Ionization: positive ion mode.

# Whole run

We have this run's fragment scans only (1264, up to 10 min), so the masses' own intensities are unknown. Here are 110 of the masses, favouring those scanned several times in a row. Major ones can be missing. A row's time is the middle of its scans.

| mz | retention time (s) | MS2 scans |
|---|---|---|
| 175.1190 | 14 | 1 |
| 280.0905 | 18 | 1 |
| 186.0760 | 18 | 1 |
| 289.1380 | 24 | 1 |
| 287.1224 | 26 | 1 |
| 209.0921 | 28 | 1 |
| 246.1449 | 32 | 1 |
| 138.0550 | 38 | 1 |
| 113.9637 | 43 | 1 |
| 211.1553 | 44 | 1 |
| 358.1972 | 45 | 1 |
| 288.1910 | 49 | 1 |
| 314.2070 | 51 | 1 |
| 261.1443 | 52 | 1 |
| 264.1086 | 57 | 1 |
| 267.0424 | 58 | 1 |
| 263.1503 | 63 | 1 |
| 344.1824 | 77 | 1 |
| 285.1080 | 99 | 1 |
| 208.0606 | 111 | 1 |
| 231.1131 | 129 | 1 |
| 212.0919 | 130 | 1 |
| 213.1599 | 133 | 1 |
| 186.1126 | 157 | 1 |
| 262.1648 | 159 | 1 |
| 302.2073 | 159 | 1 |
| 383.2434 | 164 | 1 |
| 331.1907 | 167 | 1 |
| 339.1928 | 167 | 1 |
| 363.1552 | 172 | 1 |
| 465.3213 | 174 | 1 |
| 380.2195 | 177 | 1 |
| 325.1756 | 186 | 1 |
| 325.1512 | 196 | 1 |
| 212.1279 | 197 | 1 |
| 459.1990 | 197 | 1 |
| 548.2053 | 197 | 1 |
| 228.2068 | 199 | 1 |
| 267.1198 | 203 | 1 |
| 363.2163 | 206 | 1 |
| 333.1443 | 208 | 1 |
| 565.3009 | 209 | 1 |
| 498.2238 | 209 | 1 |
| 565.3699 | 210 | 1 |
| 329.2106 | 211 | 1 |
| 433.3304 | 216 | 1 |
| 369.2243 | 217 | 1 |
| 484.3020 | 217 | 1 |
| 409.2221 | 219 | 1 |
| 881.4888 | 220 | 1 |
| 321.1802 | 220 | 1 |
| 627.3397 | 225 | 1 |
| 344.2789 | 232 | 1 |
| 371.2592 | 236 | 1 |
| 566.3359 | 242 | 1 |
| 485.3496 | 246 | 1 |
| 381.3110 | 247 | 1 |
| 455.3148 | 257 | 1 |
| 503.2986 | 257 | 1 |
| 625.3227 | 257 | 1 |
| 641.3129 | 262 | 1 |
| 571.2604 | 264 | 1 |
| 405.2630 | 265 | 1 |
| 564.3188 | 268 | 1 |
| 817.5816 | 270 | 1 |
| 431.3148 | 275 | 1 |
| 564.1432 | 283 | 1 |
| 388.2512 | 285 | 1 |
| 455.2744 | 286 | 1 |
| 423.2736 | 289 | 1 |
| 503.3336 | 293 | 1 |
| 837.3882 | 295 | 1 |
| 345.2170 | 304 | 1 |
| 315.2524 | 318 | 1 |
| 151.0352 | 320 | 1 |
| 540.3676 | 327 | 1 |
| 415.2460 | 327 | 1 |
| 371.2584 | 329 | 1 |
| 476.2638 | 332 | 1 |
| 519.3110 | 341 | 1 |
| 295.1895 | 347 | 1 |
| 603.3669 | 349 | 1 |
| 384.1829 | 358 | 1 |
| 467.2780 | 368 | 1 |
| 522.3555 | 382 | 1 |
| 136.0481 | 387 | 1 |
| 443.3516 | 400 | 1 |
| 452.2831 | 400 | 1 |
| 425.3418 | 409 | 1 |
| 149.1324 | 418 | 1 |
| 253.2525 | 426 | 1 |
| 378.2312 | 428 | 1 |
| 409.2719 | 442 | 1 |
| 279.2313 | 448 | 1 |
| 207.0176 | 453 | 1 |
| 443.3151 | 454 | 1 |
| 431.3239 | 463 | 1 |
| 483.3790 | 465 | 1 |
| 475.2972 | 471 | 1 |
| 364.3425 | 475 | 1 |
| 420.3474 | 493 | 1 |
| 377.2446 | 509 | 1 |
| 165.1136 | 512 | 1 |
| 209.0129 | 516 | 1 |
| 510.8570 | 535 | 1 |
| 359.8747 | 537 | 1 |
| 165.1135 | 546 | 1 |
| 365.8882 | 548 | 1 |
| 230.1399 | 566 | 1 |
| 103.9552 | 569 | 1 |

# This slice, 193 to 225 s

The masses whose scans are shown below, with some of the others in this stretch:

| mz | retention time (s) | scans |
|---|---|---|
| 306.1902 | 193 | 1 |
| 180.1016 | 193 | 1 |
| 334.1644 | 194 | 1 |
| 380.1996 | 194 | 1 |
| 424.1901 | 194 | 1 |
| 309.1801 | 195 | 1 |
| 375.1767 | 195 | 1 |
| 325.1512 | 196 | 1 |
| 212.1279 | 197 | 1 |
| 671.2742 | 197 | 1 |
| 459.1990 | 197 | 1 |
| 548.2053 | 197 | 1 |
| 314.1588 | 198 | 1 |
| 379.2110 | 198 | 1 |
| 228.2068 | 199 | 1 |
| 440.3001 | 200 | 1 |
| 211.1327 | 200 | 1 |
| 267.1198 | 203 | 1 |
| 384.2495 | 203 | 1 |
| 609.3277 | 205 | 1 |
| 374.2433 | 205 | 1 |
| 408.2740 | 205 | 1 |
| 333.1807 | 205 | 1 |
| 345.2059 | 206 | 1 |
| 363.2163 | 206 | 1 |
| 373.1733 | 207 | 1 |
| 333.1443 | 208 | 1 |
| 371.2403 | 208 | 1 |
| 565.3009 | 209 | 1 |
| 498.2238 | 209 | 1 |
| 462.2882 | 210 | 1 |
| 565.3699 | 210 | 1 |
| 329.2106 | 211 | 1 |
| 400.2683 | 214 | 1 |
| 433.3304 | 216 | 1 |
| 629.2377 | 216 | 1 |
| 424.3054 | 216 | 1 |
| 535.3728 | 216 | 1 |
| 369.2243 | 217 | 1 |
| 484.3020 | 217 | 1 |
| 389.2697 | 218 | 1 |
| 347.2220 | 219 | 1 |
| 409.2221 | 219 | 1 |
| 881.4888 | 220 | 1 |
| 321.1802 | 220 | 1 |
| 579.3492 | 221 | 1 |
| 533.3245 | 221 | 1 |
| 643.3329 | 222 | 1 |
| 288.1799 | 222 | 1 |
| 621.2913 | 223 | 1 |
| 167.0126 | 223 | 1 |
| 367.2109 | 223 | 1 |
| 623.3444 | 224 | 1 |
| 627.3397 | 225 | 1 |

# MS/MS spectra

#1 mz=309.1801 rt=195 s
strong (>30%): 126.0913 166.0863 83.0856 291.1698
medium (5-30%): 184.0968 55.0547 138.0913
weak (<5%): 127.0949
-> Best ion formula, uncertain: C16H25N2O4+. This spectrum alone may not be enough to confirm it.
Assigned peaks:
- 291.1698 C16H23N2O3+ (H2O lost)
- 184.0968 C9H14NO3+
- 166.0863 C9H12NO2+
- 138.0913 C8H12NO+
- 126.0913 C7H12NO+
- 83.0856 C6H11+
- 55.0547 C4H7+

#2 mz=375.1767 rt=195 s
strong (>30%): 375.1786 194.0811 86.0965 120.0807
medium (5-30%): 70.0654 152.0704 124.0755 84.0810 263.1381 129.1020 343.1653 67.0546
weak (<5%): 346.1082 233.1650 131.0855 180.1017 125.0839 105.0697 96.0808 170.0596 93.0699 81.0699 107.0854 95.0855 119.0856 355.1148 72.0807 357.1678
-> Tentative formulas, best first: C16H27N2O8+ 0.52; C17H31N2O3S2+ 0.09. The first would be C16H26N2O8 as [M+H]+. Assuming C16H27N2O8+: fragment formulas: 263.1381 C14H19N2O3+, 233.1650 C14H21N2O+, 194.0811 C10H12NO3+, 180.1017 C10H14NO2+, 170.0596 C11H8NO+, 152.0704 C8H10NO2+, 131.0855 C10H11+, 129.1020 C6H13N2O+, 124.0755 C7H10NO+, 120.0807 C8H10N+, 119.0856 C9H11+, 107.0854 C8H11+, 105.0697 C8H9+, 96.0808 C6H10N+, 95.0855 C7H11+, 93.0699 C7H9+, 86.0965 C5H12N+, 84.0810 C5H10N+, 81.0699 C6H9+, 72.0807 C4H10N+, 70.0654 C4H8N+, 67.0546 C5H7+.

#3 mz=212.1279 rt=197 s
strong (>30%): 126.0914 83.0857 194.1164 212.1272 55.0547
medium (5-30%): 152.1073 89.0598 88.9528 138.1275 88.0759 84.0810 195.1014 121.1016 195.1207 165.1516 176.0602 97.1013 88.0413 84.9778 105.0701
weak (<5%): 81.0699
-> C11H18NO3+; most likely C11H17NO3 as [M+H]+. No structure assigned.
Assigned peaks:
- 212.1272 C11H18NO3+ precursor
- 195.1014 C11H15O3+ (NH3 lost)
- 152.1073 C9H14NO+ (C2H4O2 lost)
- 138.1275 C9H16N+ (C2H2O3 lost)
- 126.0914 C7H12NO+ (C4H6O2 lost)
- 121.1016 C9H13+ (C2H5NO3 lost)
- 105.0701 C8H9+
- 97.1013 C7H13+
- 88.0759 C4H10NO+
- 84.0810 C5H10N+
- 83.0857 C6H11+
- 81.0699 C6H9+
- 55.0547 C4H7+

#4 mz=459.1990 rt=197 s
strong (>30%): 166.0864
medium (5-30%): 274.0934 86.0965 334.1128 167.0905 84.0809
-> By mass alone: 86.0965 C5H12N+, 84.0809 C5H10N+.

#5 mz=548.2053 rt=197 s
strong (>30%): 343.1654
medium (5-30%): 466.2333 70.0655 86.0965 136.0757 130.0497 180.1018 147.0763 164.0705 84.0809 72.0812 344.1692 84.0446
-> By mass alone: 147.0763 C5H11N2O3+, 136.0757 C8H10NO+, 130.0497 C5H8NO3+, 86.0965 C5H12N+, 84.0809 C5H10N+, 84.0446 C4H6NO+, 72.0812 C4H10N+, 70.0655 C4H8N+. Tentative formulas, best first: C26H34N3O8S+ 0.10.

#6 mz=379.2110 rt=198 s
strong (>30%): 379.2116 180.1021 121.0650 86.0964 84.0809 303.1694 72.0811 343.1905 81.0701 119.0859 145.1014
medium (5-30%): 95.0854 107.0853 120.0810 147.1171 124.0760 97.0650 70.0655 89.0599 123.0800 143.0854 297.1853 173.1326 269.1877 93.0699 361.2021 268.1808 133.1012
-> Mass differences fit 2 H2O to 343.1905. By mass alone: 173.1326 C13H17+, 147.1171 C11H15+, 145.1014 C11H13+, 143.0854 C11H11+, 133.1012 C10H13+, 124.0760 C7H10NO+, 121.0650 C8H9O+, 120.0810 C8H10N+, 119.0859 C9H11+, 107.0853 C8H11+, 97.0650 C6H9O+, 95.0854 C7H11+, 93.0699 C7H9+, 89.0599 C4H9O2+, 86.0964 C5H12N+, 84.0809 C5H10N+, 81.0701 C6H9+, 72.0811 C4H10N+, 70.0655 C4H8N+. Often a marker: 120.0810 (phenylalanine immonium), 89.0599 (polyethylene glycol unit), 86.0964 (leucine or isoleucine immonium); isomers are possible.

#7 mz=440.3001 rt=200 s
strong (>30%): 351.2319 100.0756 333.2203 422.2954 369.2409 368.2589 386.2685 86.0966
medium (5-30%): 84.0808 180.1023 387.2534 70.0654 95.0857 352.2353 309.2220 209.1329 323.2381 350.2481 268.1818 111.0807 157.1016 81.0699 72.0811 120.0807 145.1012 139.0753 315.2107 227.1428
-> Best ion formula, uncertain: C24H42NO6+.
Assigned peaks:
- 387.2534 C24H35O4+ (2 H2O + NH3 lost)
- 386.2685 C24H36NO3+ (3 H2O lost)
- 369.2409 C24H33O3+
- 368.2589 C24H34NO2+
- 351.2319 C24H31O2+
- 350.2481 C24H32NO+
- 323.2381 C23H31O+
- 309.2220 C22H29O+
- 227.1428 C16H19O+
- 209.1329 C16H17+
- 180.1023 C10H14NO2+
- 157.1016 C12H13+
- 145.1012 C11H13+
- 139.0753 C8H11O2+
- 111.0807 C7H11O+
- 95.0857 C7H11+
- 81.0699 C6H9+

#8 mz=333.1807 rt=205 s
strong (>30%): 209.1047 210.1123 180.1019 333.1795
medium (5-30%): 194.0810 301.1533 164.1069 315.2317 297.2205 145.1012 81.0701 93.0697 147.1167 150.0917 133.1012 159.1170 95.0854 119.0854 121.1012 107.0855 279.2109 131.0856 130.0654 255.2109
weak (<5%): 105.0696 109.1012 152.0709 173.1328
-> Best ion formula, uncertain: C18H25N2O4+.
Assigned peaks:
- 333.1795 C18H25N2O4+ precursor
- 210.1123 C11H16NO3+
- 209.1047 C11H15NO3+•
- 194.0810 C10H12NO3+
- 180.1019 C10H14NO2+
- 173.1328 C13H17+
- 164.1069 C10H14NO+
- 159.1170 C12H15+
- 152.0709 C8H10NO2+
- 150.0917 C9H12NO+
- 147.1167 C11H15+
- 145.1012 C11H13+
- 133.1012 C10H13+
- 131.0856 C10H11+
- 130.0654 C9H8N+
- 121.1012 C9H13+
- 119.0854 C9H11+
- 109.1012 C8H13+
- 107.0855 C8H11+
- 105.0696 C8H9+
- 95.0854 C7H11+
- 93.0697 C7H9+
- 81.0701 C6H9+

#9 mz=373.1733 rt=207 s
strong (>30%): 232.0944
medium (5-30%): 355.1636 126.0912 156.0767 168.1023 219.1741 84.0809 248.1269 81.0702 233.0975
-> Mass differences fit H2O to 355.1636. By mass alone: 156.0767 C6H10N3O2+, 84.0809 C5H10N+, 81.0702 C6H9+. Tentative formulas, best first: C16H21N8O3+ 0.39; C18H26N2NaO5+ 0.13.

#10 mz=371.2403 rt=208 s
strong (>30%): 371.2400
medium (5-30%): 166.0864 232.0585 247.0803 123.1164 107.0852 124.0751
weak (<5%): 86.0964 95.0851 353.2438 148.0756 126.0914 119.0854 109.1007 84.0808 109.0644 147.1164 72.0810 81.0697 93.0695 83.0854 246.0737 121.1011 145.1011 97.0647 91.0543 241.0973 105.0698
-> By mass alone: 147.1164 C11H15+, 145.1011 C11H13+, 126.0914 C7H12NO+, 123.1164 C9H15+, 121.1011 C9H13+, 119.0854 C9H11+, 109.1007 C8H13+, 107.0852 C8H11+, 105.0698 C8H9+, 95.0851 C7H11+, 93.0695 C7H9+, 91.0543 C7H7+, 86.0964 C5H12N+, 84.0808 C5H10N+, 83.0854 C6H11+, 81.0697 C6H9+, 72.0810 C4H10N+. Often a marker: 86.0964 (leucine or isoleucine immonium); isomers are possible.

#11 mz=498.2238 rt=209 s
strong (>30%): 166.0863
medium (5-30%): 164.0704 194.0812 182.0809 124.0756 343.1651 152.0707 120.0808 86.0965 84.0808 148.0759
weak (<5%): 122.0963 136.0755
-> By mass alone: 152.0707 C8H10NO2+, 124.0756 C7H10NO+, 120.0808 C8H10N+, 86.0965 C5H12N+, 84.0808 C5H10N+. Tentative formulas, best first: C26H32N3O7+ 0.40.

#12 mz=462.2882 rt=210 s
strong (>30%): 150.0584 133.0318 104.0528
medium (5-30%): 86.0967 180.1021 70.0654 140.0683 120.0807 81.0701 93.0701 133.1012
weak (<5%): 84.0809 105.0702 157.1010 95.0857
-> Best ion formula, uncertain: C23H44NO6S+. A better scan would help confirm this.
Assigned peaks:
- 180.1021 C10H14NO2+
- 157.1010 C12H13+
- 150.0584 C5H12NO2S+
- 133.1012 C10H13+
- 133.0318 C5H9O2S+
- 120.0807 C8H10N+
- 105.0702 C8H9+
- 104.0528 C4H10NS+
- 95.0857 C7H11+
- 93.0701 C7H9+
- 86.0967 C5H12N+
- 84.0809 C5H10N+
- 81.0701 C6H9+
- 70.0654 C4H8N+

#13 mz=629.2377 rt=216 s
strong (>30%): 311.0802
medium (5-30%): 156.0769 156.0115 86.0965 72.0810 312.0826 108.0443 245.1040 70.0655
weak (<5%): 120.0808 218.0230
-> By mass alone: 156.0769 C6H10N3O2+, 108.0443 C6H6NO+, 86.0965 C5H12N+, 72.0810 C4H10N+, 70.0655 C4H8N+.

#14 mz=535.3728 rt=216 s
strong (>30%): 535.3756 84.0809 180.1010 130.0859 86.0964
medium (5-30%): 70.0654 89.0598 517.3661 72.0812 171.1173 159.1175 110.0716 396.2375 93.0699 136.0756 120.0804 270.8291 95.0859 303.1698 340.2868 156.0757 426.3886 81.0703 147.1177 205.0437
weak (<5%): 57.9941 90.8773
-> Best ion formula, uncertain: C30H51N2O6+.
Assigned peaks:
- 535.3756 C30H51N2O6+ precursor
- 517.3661 C30H49N2O5+ (H2O lost)
- 396.2375 C21H34NO6+
- 340.2868 C23H36N2+•
- 303.1698 C17H23N2O3+
- 171.1173 C13H15+
- 159.1175 C12H15+
- 147.1177 C11H15+
- 136.0756 C8H10NO+
- 130.0859 C6H12NO2+
- 120.0804 C8H10N+
- 95.0859 C7H11+
- 93.0699 C7H9+
- 86.0964 C5H12N+
- 84.0809 C5H10N+
- 81.0703 C6H9+
- 72.0812 C4H10N+
- 70.0654 C4H8N+

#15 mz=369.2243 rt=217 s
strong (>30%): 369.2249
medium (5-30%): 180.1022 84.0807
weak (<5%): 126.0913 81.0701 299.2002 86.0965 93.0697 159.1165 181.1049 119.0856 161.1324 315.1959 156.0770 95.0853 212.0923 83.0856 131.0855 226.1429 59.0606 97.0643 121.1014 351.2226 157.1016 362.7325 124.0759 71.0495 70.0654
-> By mass alone: 161.1324 C12H17+, 159.1165 C12H15+, 157.1016 C12H13+, 131.0855 C10H11+, 126.0913 C7H12NO+, 124.0759 C7H10NO+, 121.1014 C9H13+, 119.0856 C9H11+, 95.0853 C7H11+, 93.0697 C7H9+, 86.0965 C5H12N+, 84.0807 C5H10N+, 83.0856 C6H11+, 81.0701 C6H9+, 71.0495 C4H7O+, 70.0654 C4H8N+, 59.0606 C2H7N2+. Often a marker: 86.0965 (leucine or isoleucine immonium), 84.0807 (lysine or pipecolate immonium); isomers are possible. Tentative formulas, best first: C16H29N6O4+ 0.15.

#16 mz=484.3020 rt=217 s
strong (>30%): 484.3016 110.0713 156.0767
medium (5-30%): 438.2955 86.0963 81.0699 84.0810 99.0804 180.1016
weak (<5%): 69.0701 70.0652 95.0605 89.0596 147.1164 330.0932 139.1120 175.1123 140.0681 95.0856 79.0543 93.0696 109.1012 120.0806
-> C24H42N3O7+; most likely C24H41N3O7 as [M+H]+. No structure assigned. Likely class: Carboxylic acids and derivatives.
Candidates for C24H41N3O7 [M+H]+, with the chance of each:
- CC(CCCCCCCCCC(=O)NC(Cc1cnc[nH]1)C(=O)O)OC1OC(C)C(O)CC1O (in silico), p=0.11
- not listed, p=0.89
Assigned peaks:
- 484.3016 C24H42N3O7+ precursor
- 438.2955 C23H40N3O5+ (CH2O2 lost)
- 180.1016 C10H14NO2+
- 175.1123 C12H15O+
- 156.0767 C6H10N3O2+
- 147.1164 C11H15+
- 139.1120 C9H15O+
- 120.0806 C8H10N+
- 110.0713 C5H8N3+
- 109.1012 C8H13+
- 99.0804 C6H11O+
- 95.0856 C7H11+
- 95.0605 C5H7N2+
- 93.0696 C7H9+
- 86.0963 C5H12N+
- 84.0810 C5H10N+
- 81.0699 C6H9+
- 79.0543 C6H7+
- 70.0652 C4H8N+
- 69.0701 C5H9+

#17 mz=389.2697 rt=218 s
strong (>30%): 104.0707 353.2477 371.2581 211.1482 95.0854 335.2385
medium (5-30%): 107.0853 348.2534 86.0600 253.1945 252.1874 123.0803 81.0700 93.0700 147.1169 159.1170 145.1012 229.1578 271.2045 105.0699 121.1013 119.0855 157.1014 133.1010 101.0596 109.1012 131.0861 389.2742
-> Best ion formula, uncertain: C24H37O4+. Likely class: Steroids and steroid derivatives.
Assigned peaks:
- 371.2581 C24H35O3+ (H2O lost)
- 353.2477 C24H33O2+ (2 H2O lost)
- 335.2385 C24H31O+ (3 H2O lost)
- 271.2045 C19H27O+
- 253.1945 C19H25+
- 252.1874 C19H24+•
- 229.1578 C16H21O+
- 211.1482 C16H19+
- 159.1170 C12H15+
- 157.1014 C12H13+
- 147.1169 C11H15+
- 145.1012 C11H13+
- 133.1010 C10H13+
- 131.0861 C10H11+
- 123.0803 C8H11O+
- 121.1013 C9H13+
- 119.0855 C9H11+
- 109.1012 C8H13+
- 107.0853 C8H11+
- 105.0699 C8H9+
- 101.0596 C5H9O2+
- 95.0854 C7H11+
- 93.0700 C7H9+
- 81.0700 C6H9+

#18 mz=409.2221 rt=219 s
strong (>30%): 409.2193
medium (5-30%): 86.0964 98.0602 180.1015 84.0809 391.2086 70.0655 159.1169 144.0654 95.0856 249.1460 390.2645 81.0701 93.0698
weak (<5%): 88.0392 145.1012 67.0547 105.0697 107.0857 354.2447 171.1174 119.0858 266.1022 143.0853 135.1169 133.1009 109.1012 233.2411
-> By mass alone: 171.1174 C13H15+, 159.1169 C12H15+, 145.1012 C11H13+, 144.0654 C6H10NO3+, 143.0853 C11H11+, 135.1169 C10H15+, 133.1009 C10H13+, 119.0858 C9H11+, 109.1012 C8H13+, 107.0857 C8H11+, 105.0697 C8H9+, 98.0602 C5H8NO+, 95.0856 C7H11+, 93.0698 C7H9+, 88.0392 C3H6NO2+, 86.0964 C5H12N+, 84.0809 C5H10N+, 81.0701 C6H9+, 70.0655 C4H8N+, 67.0547 C5H7+. Often a marker: 86.0964 (leucine or isoleucine immonium), 84.0809 (lysine or pipecolate immonium), 70.0655 (proline immonium); isomers are possible. Tentative formulas, best first: C23H29N4O3+ 0.08.

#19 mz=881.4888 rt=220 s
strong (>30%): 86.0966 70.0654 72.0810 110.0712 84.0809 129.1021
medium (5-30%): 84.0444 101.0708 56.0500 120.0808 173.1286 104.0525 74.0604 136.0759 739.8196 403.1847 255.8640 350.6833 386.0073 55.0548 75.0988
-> By mass alone: 173.1286 C8H17N2O2+, 136.0759 C8H10NO+, 120.0808 C8H10N+, 110.0712 C5H8N3+, 101.0708 C4H9N2O+, 86.0966 C5H12N+, 84.0809 C5H10N+, 84.0444 C4H6NO+, 74.0604 C3H8NO+, 72.0810 C4H10N+, 70.0654 C4H8N+, 56.0500 C3H6N+, 55.0548 C4H7+. Often a marker: 110.0712 (histidine immonium), 86.0966 (leucine or isoleucine immonium), 84.0809 (lysine or pipecolate immonium); isomers are possible.

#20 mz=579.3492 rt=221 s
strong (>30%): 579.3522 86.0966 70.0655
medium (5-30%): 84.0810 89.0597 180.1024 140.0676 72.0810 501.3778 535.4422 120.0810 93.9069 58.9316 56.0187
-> By mass alone: 120.0810 C8H10N+, 89.0597 C4H9O2+, 86.0966 C5H12N+, 84.0810 C5H10N+, 72.0810 C4H10N+, 70.0655 C4H8N+. Often a marker: 120.0810 (phenylalanine immonium), 89.0597 (polyethylene glycol unit), 86.0966 (leucine or isoleucine immonium); isomers are possible.

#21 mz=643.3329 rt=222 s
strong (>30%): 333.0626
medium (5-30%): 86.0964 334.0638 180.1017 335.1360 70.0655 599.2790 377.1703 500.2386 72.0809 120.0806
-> Best ion formula, uncertain: C33H47N4O9+. A better scan would help confirm this.
Assigned peaks:
- 500.2386 C26H34N3O7+
- 377.1703 C19H25N2O6+
- 335.1360 C15H19N4O5+
- 333.0626 C17H9N4O4+
- 180.1017 C10H14NO2+
- 120.0806 C8H10N+
- 86.0964 C5H12N+
- 72.0809 C4H10N+
- 70.0655 C4H8N+

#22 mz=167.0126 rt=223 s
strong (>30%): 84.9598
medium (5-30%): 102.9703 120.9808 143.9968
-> Reads as inorganic or metal-containing ion.

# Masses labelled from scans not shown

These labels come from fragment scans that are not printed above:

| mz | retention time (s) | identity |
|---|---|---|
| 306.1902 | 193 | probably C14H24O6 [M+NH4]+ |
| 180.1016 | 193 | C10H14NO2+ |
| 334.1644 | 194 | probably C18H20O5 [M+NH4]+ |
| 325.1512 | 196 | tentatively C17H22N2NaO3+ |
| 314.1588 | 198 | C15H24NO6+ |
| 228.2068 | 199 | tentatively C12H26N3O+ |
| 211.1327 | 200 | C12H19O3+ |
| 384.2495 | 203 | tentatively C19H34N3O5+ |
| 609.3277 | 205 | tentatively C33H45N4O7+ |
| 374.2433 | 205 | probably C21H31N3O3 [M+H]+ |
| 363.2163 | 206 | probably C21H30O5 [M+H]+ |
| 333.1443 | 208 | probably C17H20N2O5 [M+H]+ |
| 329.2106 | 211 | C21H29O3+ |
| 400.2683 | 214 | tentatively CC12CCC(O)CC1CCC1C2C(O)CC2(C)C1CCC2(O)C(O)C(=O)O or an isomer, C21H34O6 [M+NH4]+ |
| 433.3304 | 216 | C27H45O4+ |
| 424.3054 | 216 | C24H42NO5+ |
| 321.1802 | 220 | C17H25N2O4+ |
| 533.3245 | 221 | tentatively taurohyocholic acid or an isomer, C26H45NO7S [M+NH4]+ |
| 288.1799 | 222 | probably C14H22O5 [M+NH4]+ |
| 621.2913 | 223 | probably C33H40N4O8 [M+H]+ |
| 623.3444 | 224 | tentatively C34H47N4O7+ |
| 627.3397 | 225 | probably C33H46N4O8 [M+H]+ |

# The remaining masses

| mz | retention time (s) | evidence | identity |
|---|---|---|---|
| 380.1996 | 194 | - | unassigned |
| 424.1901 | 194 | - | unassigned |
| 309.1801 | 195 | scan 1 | tentatively C16H25N2O4+ |
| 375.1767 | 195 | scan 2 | unassigned |
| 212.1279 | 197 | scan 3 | probably C11H17NO3 [M+H]+ |
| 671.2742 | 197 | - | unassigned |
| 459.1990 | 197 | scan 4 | unassigned |
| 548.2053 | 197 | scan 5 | unassigned |
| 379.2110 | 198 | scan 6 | unassigned |
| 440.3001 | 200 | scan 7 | tentatively C24H42NO6+ |
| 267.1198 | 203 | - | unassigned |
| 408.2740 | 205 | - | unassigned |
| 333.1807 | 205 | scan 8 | tentatively C18H25N2O4+ |
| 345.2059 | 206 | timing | probably [M+H-H2O]+ of the molecule that gives 363.2163 (C21H30O5) |
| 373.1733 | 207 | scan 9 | unassigned |
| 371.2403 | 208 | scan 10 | unassigned |
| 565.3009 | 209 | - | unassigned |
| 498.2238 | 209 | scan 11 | unassigned |
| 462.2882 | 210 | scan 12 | tentatively C23H44NO6S+ |
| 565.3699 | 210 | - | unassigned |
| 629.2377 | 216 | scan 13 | unassigned |
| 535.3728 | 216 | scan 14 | tentatively C30H51N2O6+ |
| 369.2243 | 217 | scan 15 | unassigned |
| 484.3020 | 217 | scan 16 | probably C24H41N3O7 [M+H]+ |
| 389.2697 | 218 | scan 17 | tentatively C24H37O4+ |
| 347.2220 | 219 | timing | probably [M+H-2H2O]+ of the molecule that gives 400.2683 (C21H34O6) |
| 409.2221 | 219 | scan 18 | unassigned |
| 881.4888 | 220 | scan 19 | unassigned |
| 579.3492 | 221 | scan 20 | unassigned |
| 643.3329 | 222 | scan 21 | tentatively C33H47N4O9+ |
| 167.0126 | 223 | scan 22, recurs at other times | probably an inorganic or metal-containing ion (perhaps background, or a peak's tail) |
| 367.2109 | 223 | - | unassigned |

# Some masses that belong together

- At 206 s, 2 masses probably come from one molecule, C21H30O5: 363.2163 [M+H]+ and 345.2059 [M+H-H2O]+.
- At 214 s, 2 masses probably come from one molecule, tentatively CC12CCC(O)CC1CCC1C2C(O)CC2(C)C1CCC2(O)C(O)C(=O)O or an isomer (C21H34O6): 400.2683 [M+NH4]+ and 347.2220 [M+H-2H2O]+.